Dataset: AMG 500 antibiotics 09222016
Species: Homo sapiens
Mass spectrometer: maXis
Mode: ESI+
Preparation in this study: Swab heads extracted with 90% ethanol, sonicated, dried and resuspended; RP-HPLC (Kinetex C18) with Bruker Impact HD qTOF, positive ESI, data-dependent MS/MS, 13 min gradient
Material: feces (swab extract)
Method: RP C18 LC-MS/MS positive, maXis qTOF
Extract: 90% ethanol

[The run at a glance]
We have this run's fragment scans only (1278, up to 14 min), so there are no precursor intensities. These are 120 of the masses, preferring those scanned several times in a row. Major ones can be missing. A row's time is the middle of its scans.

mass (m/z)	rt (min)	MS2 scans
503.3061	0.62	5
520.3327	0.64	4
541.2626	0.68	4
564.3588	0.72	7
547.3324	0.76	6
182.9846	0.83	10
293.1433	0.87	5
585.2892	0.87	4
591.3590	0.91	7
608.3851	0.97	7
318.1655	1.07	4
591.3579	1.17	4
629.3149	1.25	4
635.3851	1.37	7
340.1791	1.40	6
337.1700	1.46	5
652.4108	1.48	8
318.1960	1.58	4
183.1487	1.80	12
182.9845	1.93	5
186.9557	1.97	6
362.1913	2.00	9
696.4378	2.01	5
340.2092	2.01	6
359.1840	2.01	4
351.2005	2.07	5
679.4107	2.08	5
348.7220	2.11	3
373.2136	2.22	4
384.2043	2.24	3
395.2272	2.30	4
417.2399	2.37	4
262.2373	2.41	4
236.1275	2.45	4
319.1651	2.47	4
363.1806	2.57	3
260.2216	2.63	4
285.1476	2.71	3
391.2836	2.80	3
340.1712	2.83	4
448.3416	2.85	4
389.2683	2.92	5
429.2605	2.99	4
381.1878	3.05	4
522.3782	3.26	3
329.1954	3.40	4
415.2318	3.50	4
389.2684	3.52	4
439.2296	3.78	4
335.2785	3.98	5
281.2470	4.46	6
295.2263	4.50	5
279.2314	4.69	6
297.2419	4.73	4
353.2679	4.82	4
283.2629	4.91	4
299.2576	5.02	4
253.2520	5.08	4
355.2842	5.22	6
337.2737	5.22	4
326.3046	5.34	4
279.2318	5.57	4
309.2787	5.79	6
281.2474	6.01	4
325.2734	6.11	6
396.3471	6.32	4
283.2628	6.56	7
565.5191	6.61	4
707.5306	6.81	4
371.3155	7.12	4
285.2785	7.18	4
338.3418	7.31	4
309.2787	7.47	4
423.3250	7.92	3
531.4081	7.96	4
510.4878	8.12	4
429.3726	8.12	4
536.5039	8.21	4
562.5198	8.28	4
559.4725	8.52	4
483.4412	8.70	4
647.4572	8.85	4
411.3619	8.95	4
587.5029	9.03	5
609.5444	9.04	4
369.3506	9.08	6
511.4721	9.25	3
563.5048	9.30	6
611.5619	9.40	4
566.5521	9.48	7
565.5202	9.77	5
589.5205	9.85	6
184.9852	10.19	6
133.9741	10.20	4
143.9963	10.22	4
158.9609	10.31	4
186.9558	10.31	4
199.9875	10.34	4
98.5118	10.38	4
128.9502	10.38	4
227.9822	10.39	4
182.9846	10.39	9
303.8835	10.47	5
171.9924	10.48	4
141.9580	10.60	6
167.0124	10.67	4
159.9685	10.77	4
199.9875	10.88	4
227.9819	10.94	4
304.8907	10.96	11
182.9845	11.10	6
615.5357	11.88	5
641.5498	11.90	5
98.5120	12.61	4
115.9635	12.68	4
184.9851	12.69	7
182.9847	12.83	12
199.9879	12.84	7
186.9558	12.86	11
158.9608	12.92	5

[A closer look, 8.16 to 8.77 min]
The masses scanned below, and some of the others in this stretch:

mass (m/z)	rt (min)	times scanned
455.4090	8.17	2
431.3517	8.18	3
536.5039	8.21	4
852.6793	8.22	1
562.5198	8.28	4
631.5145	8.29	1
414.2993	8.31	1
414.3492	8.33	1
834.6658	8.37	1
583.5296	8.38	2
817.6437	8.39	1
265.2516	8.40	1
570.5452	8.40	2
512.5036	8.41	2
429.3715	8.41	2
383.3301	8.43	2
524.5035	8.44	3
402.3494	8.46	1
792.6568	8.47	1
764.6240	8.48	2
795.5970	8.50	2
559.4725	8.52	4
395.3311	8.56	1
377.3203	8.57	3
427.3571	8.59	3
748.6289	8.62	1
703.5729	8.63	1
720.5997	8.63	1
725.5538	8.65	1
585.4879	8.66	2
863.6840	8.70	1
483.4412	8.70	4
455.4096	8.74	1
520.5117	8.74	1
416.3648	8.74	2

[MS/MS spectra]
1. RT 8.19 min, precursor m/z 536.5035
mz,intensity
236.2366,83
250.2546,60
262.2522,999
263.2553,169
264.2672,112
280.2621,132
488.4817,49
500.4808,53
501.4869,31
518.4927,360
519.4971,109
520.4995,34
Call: C34H66NO3+; most likely C34H65NO3 as [M+H]+. No structure assigned.
Peak formulas, by exact mass: 236.2366 = C16H30N+; 262.2522 = C18H32N+; 264.2672 = C18H34N+; 280.2621 = C18H34NO+; 488.4817 = C33H62NO+; 500.4808 = C34H62NO+; 518.4927 = C34H64NO2+

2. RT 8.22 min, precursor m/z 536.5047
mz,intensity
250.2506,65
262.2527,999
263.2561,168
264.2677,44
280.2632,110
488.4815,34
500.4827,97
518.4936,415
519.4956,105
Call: C34H66NO3+; most likely C34H65NO3 as [M+H]+. No structure assigned.
Peak formulas, by exact mass: 262.2527 = C18H32N+; 264.2677 = C18H34N+; 280.2632 = C18H34NO+; 500.4827 = C34H62NO+; 518.4936 = C34H64NO2+

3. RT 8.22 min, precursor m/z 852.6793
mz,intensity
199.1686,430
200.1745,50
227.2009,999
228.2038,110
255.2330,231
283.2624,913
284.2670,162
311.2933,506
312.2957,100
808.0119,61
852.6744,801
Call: Tentative composition C46H94NO12+. Another ion of the same compound would help confirm this.
Peak formulas, by exact mass: 199.1686 = C12H23O2+; 283.2624 = C18H35O2+; 311.2933 = C20H39O2+; 852.6744 = C46H94NO12+ precursor

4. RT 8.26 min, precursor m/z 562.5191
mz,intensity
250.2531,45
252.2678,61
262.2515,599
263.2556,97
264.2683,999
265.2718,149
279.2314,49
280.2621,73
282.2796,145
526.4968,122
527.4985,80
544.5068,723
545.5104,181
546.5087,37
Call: Cer 36:3;O2, C36H67NO3, [M+H]+; ceramide by its class-specific fragments.
Peak formulas, by exact mass: 250.2531 = C17H32N+; 252.2678 = C17H34N+; 262.2515 = C18H32N+; 264.2683 = C18H34N+; 279.2314 = C18H31O2+; 280.2621 = C18H34NO+; 526.4968 = C36H64NO+; 544.5068 = C36H66NO2+

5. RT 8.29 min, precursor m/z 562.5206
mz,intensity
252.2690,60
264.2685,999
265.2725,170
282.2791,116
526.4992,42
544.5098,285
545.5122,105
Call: Cer 18:1;O2/18:2, C36H67NO3, [M+H]+; ceramide by its class-specific fragments.
Peak formulas, by exact mass: 264.2685 = C18H34N+; 282.2791 = C18H36NO+

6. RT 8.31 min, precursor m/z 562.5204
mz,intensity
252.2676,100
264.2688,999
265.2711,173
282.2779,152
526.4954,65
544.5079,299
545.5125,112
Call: Level 3: Cer 18:1;O2/18:2 | C36H67NO3 | [M+H]+. Double-bond positions are not determined.
Peak formulas, by exact mass: 252.2676 = C17H34N+; 264.2688 = C18H34N+; 282.2779 = C18H36NO+; 526.4954 = C36H64NO+; 544.5079 = C36H66NO2+

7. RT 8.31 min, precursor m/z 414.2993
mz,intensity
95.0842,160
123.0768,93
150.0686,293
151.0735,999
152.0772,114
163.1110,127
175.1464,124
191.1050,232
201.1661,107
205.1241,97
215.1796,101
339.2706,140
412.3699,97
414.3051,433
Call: Tentative composition C26H40NO3+.

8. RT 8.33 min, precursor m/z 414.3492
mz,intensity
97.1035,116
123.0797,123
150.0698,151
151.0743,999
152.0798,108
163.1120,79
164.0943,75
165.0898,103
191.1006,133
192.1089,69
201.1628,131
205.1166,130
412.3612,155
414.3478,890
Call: Formula candidates: C24H49NO2P+ 0.14.

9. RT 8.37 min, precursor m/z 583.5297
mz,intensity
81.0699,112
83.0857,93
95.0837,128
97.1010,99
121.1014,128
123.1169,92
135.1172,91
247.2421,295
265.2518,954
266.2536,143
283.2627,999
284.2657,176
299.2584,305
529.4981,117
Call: C36H71O5+; most likely C36H70O5 as [M+H]+. No structure assigned.
Candidates for C36H70O5 [M+H]+, with the chance of each: 13% 12-(12-hydroxyoctadecanoyloxy)octadecanoic acid, CCCCCCC(O)CCCCCCCCCCC(=O)OC(CCCCCC)CCCCCCCCCCC(=O)O; 6% 12-(7-hydroxyoctadecanoyloxy)octadecanoic acid, CCCCCCCCCCCC(O)CCCCCC(=O)OC(CCCCCC)CCCCCCCCCCC(=O)O; 81% something else
Peak formulas, by exact mass: 81.0699 = C6H9+; 83.0857 = C6H11+; 97.1010 = C7H13+; 121.1014 = C9H13+; 123.1169 = C9H15+; 135.1172 = C10H15+; 247.2421 = C18H31+; 265.2518 = C18H33O+; 283.2627 = C18H35O2+; 299.2584 = C18H35O3+; 529.4981 = C36H65O2+

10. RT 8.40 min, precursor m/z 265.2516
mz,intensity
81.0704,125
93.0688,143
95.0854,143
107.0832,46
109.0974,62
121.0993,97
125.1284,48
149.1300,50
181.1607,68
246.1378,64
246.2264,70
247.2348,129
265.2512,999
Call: Ion formula C18H33O+; adduct and structure open. May be an in-source fragment.

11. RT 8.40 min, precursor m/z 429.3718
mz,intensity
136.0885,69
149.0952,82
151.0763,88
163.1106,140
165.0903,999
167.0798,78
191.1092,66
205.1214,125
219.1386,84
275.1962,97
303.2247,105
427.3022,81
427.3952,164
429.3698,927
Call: Ion formula C29H49O2+; adduct and structure open.
Peak formulas, by exact mass: 149.0952 = C10H13O+; 163.1106 = C11H15O+; 165.0903 = C10H13O2+; 205.1214 = C13H17O2+; 429.3698 = C29H49O2+ precursor

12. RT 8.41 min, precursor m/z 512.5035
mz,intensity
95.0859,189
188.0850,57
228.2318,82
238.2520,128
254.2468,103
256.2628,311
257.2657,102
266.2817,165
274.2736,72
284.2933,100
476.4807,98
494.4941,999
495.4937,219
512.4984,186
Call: Ion formula C32H66NO3+; adduct and structure open. This scan alone may not settle the call.

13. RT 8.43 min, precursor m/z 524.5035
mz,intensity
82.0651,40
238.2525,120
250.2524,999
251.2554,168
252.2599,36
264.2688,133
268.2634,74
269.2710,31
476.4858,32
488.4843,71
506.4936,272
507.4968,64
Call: C33H66NO3+; most likely C33H65NO3 as [M+H]+. No structure assigned. Likely class: Sphingolipids.
Peak formulas, by exact mass: 238.2525 = C16H32N+; 250.2524 = C17H32N+; 264.2688 = C18H34N+; 268.2634 = C17H34NO+; 506.4936 = C33H64NO2+

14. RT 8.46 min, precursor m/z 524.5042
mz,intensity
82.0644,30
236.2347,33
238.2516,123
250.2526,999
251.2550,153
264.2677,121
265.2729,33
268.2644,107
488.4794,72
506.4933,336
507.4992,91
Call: C33H66NO3+; most likely C33H65NO3 as [M+H]+. No structure assigned. Likely class: Sphingolipids.
Peak formulas, by exact mass: 238.2516 = C16H32N+; 250.2526 = C17H32N+; 264.2677 = C18H34N+; 488.4794 = C33H62NO+; 506.4933 = C33H64NO2+

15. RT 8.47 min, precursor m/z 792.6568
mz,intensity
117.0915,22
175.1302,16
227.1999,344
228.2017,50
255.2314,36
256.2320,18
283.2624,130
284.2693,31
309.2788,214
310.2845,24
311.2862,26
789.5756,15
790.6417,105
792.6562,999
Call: Tentative composition C44H90NO10+.
Candidates for C44H86O10 [M+NH4]+, with the chance of each: 44% CCCCCCCCCCCCCCCCCC(=O)OCCOCCOCCOCCOCCOCCOCCOC(=O)CCCCCCCCCCC; 56% something else
Peak formulas, by exact mass: 117.0915 = C6H13O2+; 227.1999 = C14H27O2+; 255.2314 = C16H31O2+; 283.2624 = C18H35O2+; 309.2788 = C20H37O2+; 792.6562 = C44H90NO10+ precursor

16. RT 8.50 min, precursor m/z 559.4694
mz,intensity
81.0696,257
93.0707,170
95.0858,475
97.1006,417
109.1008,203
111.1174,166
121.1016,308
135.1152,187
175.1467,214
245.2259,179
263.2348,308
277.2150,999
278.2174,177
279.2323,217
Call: Tentative composition C36H63O4+. This scan alone may not settle the call.
Peak formulas, by exact mass: 81.0696 = C6H9+; 95.0858 = C7H11+; 97.1006 = C7H13+; 109.1008 = C8H13+; 121.1016 = C9H13+; 175.1467 = C13H19+; 245.2259 = C18H29+; 263.2348 = C18H31O+; 277.2150 = C18H29O2+

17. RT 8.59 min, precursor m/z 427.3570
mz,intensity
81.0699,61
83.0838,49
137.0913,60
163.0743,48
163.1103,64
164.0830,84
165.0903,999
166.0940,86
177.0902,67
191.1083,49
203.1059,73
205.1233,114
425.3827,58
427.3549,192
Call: C29H47O2+; most likely C29H46O2 as [M+H]+. No structure assigned. This scan alone may not settle the call.
Candidates for C29H46O2 [M+H]+, with the chance of each: 25% CC(C)=CCCC(C)=CCCC(C)CCCC1(C)CCc2c(C)c(O)c(C)c(C)c2O1; 12% Cc1c(C)c2c(c(C)c1O)CCC(C)(CCCC(C)CC=CC(C)C=CCC(C)C)O2; 3% CC(C)=CCCC(C)CCCC(C)=CCCC1(C)CCc2c(C)c(O)c(C)c(C)c2O1 (in silico); 60% something else
Peak formulas, by exact mass: 81.0699 = C6H9+; 163.0743 = C10H11O2+; 163.1103 = C11H15O+; 165.0903 = C10H13O2+; 177.0902 = C11H13O2+; 203.1059 = C13H15O2+; 427.3549 = C29H47O2+ precursor

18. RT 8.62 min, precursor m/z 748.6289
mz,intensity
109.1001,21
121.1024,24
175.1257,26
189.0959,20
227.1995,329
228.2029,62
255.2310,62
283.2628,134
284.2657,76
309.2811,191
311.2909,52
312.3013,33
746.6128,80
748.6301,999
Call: Low-mass fragments fit 109.1001 C8H13+.

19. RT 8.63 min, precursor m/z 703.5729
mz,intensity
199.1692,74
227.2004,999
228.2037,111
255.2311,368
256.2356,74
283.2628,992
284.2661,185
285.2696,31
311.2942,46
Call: [M+H]+ of C40H78O9; probably CCCCCCCCCCCCCCCC(=O)OCCOCCOCCOCCOCCOCCOC(=O)CCCCCCCCCCC or a near isomer.
Peak formulas, by exact mass: 199.1692 = C12H23O2+; 227.2004 = C14H27O2+; 255.2311 = C16H31O2+; 283.2628 = C18H35O2+; 311.2942 = C20H39O2+

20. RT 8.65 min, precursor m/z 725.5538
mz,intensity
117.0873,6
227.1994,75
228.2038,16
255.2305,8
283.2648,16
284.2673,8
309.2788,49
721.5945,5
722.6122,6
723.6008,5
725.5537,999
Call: Elutes with scan 19, and the two masses fit one molecule, C40H78O9, as [M+H]+ there and [M+Na]+ here. Tentatively CCCCCCCCCCCCCCCC(=O)OCCOCCOCCOCCOCCOCCOC(=O)CCCCCCCCCCC or a related isomer (C40H78O9, [M+Na]+).
Peak formulas, by exact mass: 227.1994 = C14H27O2+; 255.2305 = C16H31O2+; 309.2788 = C20H37O2+; 725.5537 = C40H78NaO9+ precursor

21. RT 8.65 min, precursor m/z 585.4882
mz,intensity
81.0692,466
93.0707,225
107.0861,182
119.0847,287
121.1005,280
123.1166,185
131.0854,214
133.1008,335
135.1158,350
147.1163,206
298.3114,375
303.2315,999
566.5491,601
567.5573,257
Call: Ion formula C38H65O4+; adduct and structure open.
Peak formulas, by exact mass: 81.0692 = C6H9+; 107.0861 = C8H11+; 119.0847 = C9H11+; 121.1005 = C9H13+; 123.1166 = C9H15+; 131.0854 = C10H11+; 133.1008 = C10H13+; 135.1158 = C10H15+; 147.1163 = C11H15+; 303.2315 = C20H31O2+

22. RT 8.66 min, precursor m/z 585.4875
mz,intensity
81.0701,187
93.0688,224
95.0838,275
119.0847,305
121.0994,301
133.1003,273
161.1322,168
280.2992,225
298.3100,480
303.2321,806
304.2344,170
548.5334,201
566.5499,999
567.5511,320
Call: Low-mass fragments fit 161.1322 C12H17+, 133.1003 C10H13+, 119.0847 C9H11+, 93.0688 C7H9+, 81.0701 C6H9+.

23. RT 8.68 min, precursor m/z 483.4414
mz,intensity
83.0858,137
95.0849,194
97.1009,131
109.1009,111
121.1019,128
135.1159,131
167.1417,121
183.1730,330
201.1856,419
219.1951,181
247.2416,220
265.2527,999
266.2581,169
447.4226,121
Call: C30H59O4+; most likely C30H58O4 as [M+H]+. No structure assigned.
Candidates for C30H58O4 [M+H]+, with the chance of each: 16% 10-dodecanoyloxyoctadecanoic acid, CCCCCCCCCCCC(=O)OC(CCCCCCCC)CCCCCCCCC(=O)O; 8% 12-dodecanoyloxyoctadecanoic acid, CCCCCCCCCCCC(=O)OC(CCCCCC)CCCCCCCCCCC(=O)O; 4% 11-dodecanoyloxyoctadecanoic acid, CCCCCCCCCCCC(=O)OC(CCCCCCC)CCCCCCCCCC(=O)O; 4% FAHFA 30:0, CCCCCCCCCCCC(=O)OC(CCCCCCCCC)CCCCCCCC(=O)O; 3% 13-dodecanoyloxyoctadecanoic acid, CCCCCCCCCCCC(=O)OC(CCCCC)CCCCCCCCCCCC(=O)O; 65% something else
Peak formulas, by exact mass: 83.0858 = C6H11+; 95.0849 = C7H11+; 97.1009 = C7H13+; 109.1009 = C8H13+; 135.1159 = C10H15+; 167.1417 = C11H19O+; 183.1730 = C12H23O+; 219.1951 = C12H27O3+; 247.2416 = C18H31+; 265.2527 = C18H33O+

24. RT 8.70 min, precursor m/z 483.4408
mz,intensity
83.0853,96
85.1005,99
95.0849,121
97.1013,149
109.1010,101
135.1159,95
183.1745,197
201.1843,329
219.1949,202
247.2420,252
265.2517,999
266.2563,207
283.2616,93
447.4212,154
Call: Tentatively 12-dodecanoyloxyoctadecanoic acid, CCCCCCCCCCCC(=O)OC(CCCCCC)CCCCCCCCCCC(=O)O or a related isomer (C30H58O4, [M+H]+).
Candidates for C30H58O4 [M+H]+, with the chance of each: 10% FAHFA 30:0, CCCCCCCCCCCC(=O)OC(CCCCCCCCC)CCCCCCCC(=O)O; 10% 12-dodecanoyloxyoctadecanoic acid, CCCCCCCCCCCC(=O)OC(CCCCCC)CCCCCCCCCCC(=O)O; 4% 10-dodecanoyloxyoctadecanoic acid, CCCCCCCCCCCC(=O)OC(CCCCCCCC)CCCCCCCCC(=O)O; 76% something else
Peak formulas, by exact mass: 83.0853 = C6H11+; 85.1005 = C6H13+; 95.0849 = C7H11+; 97.1013 = C7H13+; 109.1010 = C8H13+; 135.1159 = C10H15+; 183.1745 = C12H23O+; 201.1843 = C12H25O2+; 219.1949 = C12H27O3+; 247.2420 = C18H31+; 265.2517 = C18H33O+; 283.2616 = C18H35O2+

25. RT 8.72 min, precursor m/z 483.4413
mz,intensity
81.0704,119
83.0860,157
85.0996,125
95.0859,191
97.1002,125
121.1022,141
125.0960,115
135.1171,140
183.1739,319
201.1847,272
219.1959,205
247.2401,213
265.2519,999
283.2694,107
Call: C30H59O4+; most likely C30H58O4 as [M+H]+. No structure assigned. Likely class: Fatty Acyls.
Candidates for C30H58O4 [M+H]+, with the chance of each: 16% 10-dodecanoyloxyoctadecanoic acid, CCCCCCCCCCCC(=O)OC(CCCCCCCC)CCCCCCCCC(=O)O; 8% 12-dodecanoyloxyoctadecanoic acid, CCCCCCCCCCCC(=O)OC(CCCCCC)CCCCCCCCCCC(=O)O; 4% 11-dodecanoyloxyoctadecanoic acid, CCCCCCCCCCCC(=O)OC(CCCCCCC)CCCCCCCCCC(=O)O; 4% FAHFA 30:0, CCCCCCCCCCCC(=O)OC(CCCCCCCCC)CCCCCCCC(=O)O; 3% 13-dodecanoyloxyoctadecanoic acid, CCCCCCCCCCCC(=O)OC(CCCCC)CCCCCCCCCCCC(=O)O; 65% something else
Peak formulas, by exact mass: 81.0704 = C6H9+; 83.0860 = C6H11+; 95.0859 = C7H11+; 97.1002 = C7H13+; 125.0960 = C8H13O+; 135.1171 = C10H15+; 183.1739 = C12H23O+; 201.1847 = C12H25O2+; 247.2401 = C18H31+; 265.2519 = C18H33O+

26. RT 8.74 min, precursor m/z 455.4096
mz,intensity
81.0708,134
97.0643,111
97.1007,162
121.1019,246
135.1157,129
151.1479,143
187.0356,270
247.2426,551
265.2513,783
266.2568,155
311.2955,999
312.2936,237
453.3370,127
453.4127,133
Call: Low-mass fragments fit 151.1479 C11H19+, 135.1157 C10H15+, 97.1007 C7H13+, 97.0643 C6H9O+.

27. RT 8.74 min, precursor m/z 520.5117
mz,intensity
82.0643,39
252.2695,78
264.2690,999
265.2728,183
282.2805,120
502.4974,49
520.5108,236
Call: Probably Cer 34:1;O2, C34H67NO3, as [M+H-H2O]+.

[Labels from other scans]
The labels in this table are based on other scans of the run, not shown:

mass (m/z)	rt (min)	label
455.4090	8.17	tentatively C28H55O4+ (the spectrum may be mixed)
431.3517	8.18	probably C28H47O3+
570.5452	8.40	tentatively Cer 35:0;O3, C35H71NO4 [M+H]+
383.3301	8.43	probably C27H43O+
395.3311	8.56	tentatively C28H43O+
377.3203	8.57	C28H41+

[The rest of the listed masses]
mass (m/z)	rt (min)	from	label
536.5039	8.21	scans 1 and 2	probably C34H65NO3 [M+H]+
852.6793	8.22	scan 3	tentatively C46H94NO12+
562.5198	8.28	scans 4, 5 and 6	Cer 36:3;O2, C36H67NO3 [M+H]+
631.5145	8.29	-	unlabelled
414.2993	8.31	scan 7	tentatively C26H40NO3+
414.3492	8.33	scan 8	unlabelled
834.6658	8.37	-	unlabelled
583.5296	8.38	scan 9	probably C36H70O5 [M+H]+
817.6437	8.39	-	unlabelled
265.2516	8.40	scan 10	probably C18H33O+
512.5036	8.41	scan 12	probably C32H66NO3+
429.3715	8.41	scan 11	C29H49O2+
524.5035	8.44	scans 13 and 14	probably C33H65NO3 [M+H]+
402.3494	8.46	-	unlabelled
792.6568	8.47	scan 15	tentatively C44H90NO10+
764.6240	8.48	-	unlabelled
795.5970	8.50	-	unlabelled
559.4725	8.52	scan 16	tentatively C36H63O4+
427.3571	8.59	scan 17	probably C29H46O2 [M+H]+
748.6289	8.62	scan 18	unlabelled
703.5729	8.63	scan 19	likely CCCCCCCCCCCCCCCC(=O)OCCOCCOCCOCCOCCOCCOC(=O)CCCCCCCCCCC or an isomer, C40H78O9 [M+H]+, usually a lab contaminant
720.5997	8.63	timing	probably [M+NH4]+ of the molecule that gives 703.5729 (C40H78O9), usually a lab contaminant
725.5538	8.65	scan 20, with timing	probably [M+Na]+ of the molecule that gives 703.5729 (C40H78O9), usually a lab contaminant
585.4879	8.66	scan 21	C38H65O4+
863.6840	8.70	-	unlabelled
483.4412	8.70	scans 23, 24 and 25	tentatively 12-dodecanoyloxyoctadecanoic acid or an isomer, C30H58O4 [M+H]+
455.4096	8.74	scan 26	unlabelled
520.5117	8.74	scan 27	likely Cer 34:1;O2, C34H67NO3 [M+H-H2O]+
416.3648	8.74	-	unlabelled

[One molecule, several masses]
- At 8.63 min, 3 masses probably come from one molecule, likely CCCCCCCCCCCCCCCC(=O)OCCOCCOCCOCCOCCOCCOC(=O)CCCCCCCCCCC or an isomer (C40H78O9), usually a lab contaminant: 703.5729 [M+H]+, 725.5538 [M+Na]+ and 720.5997 [M+NH4]+.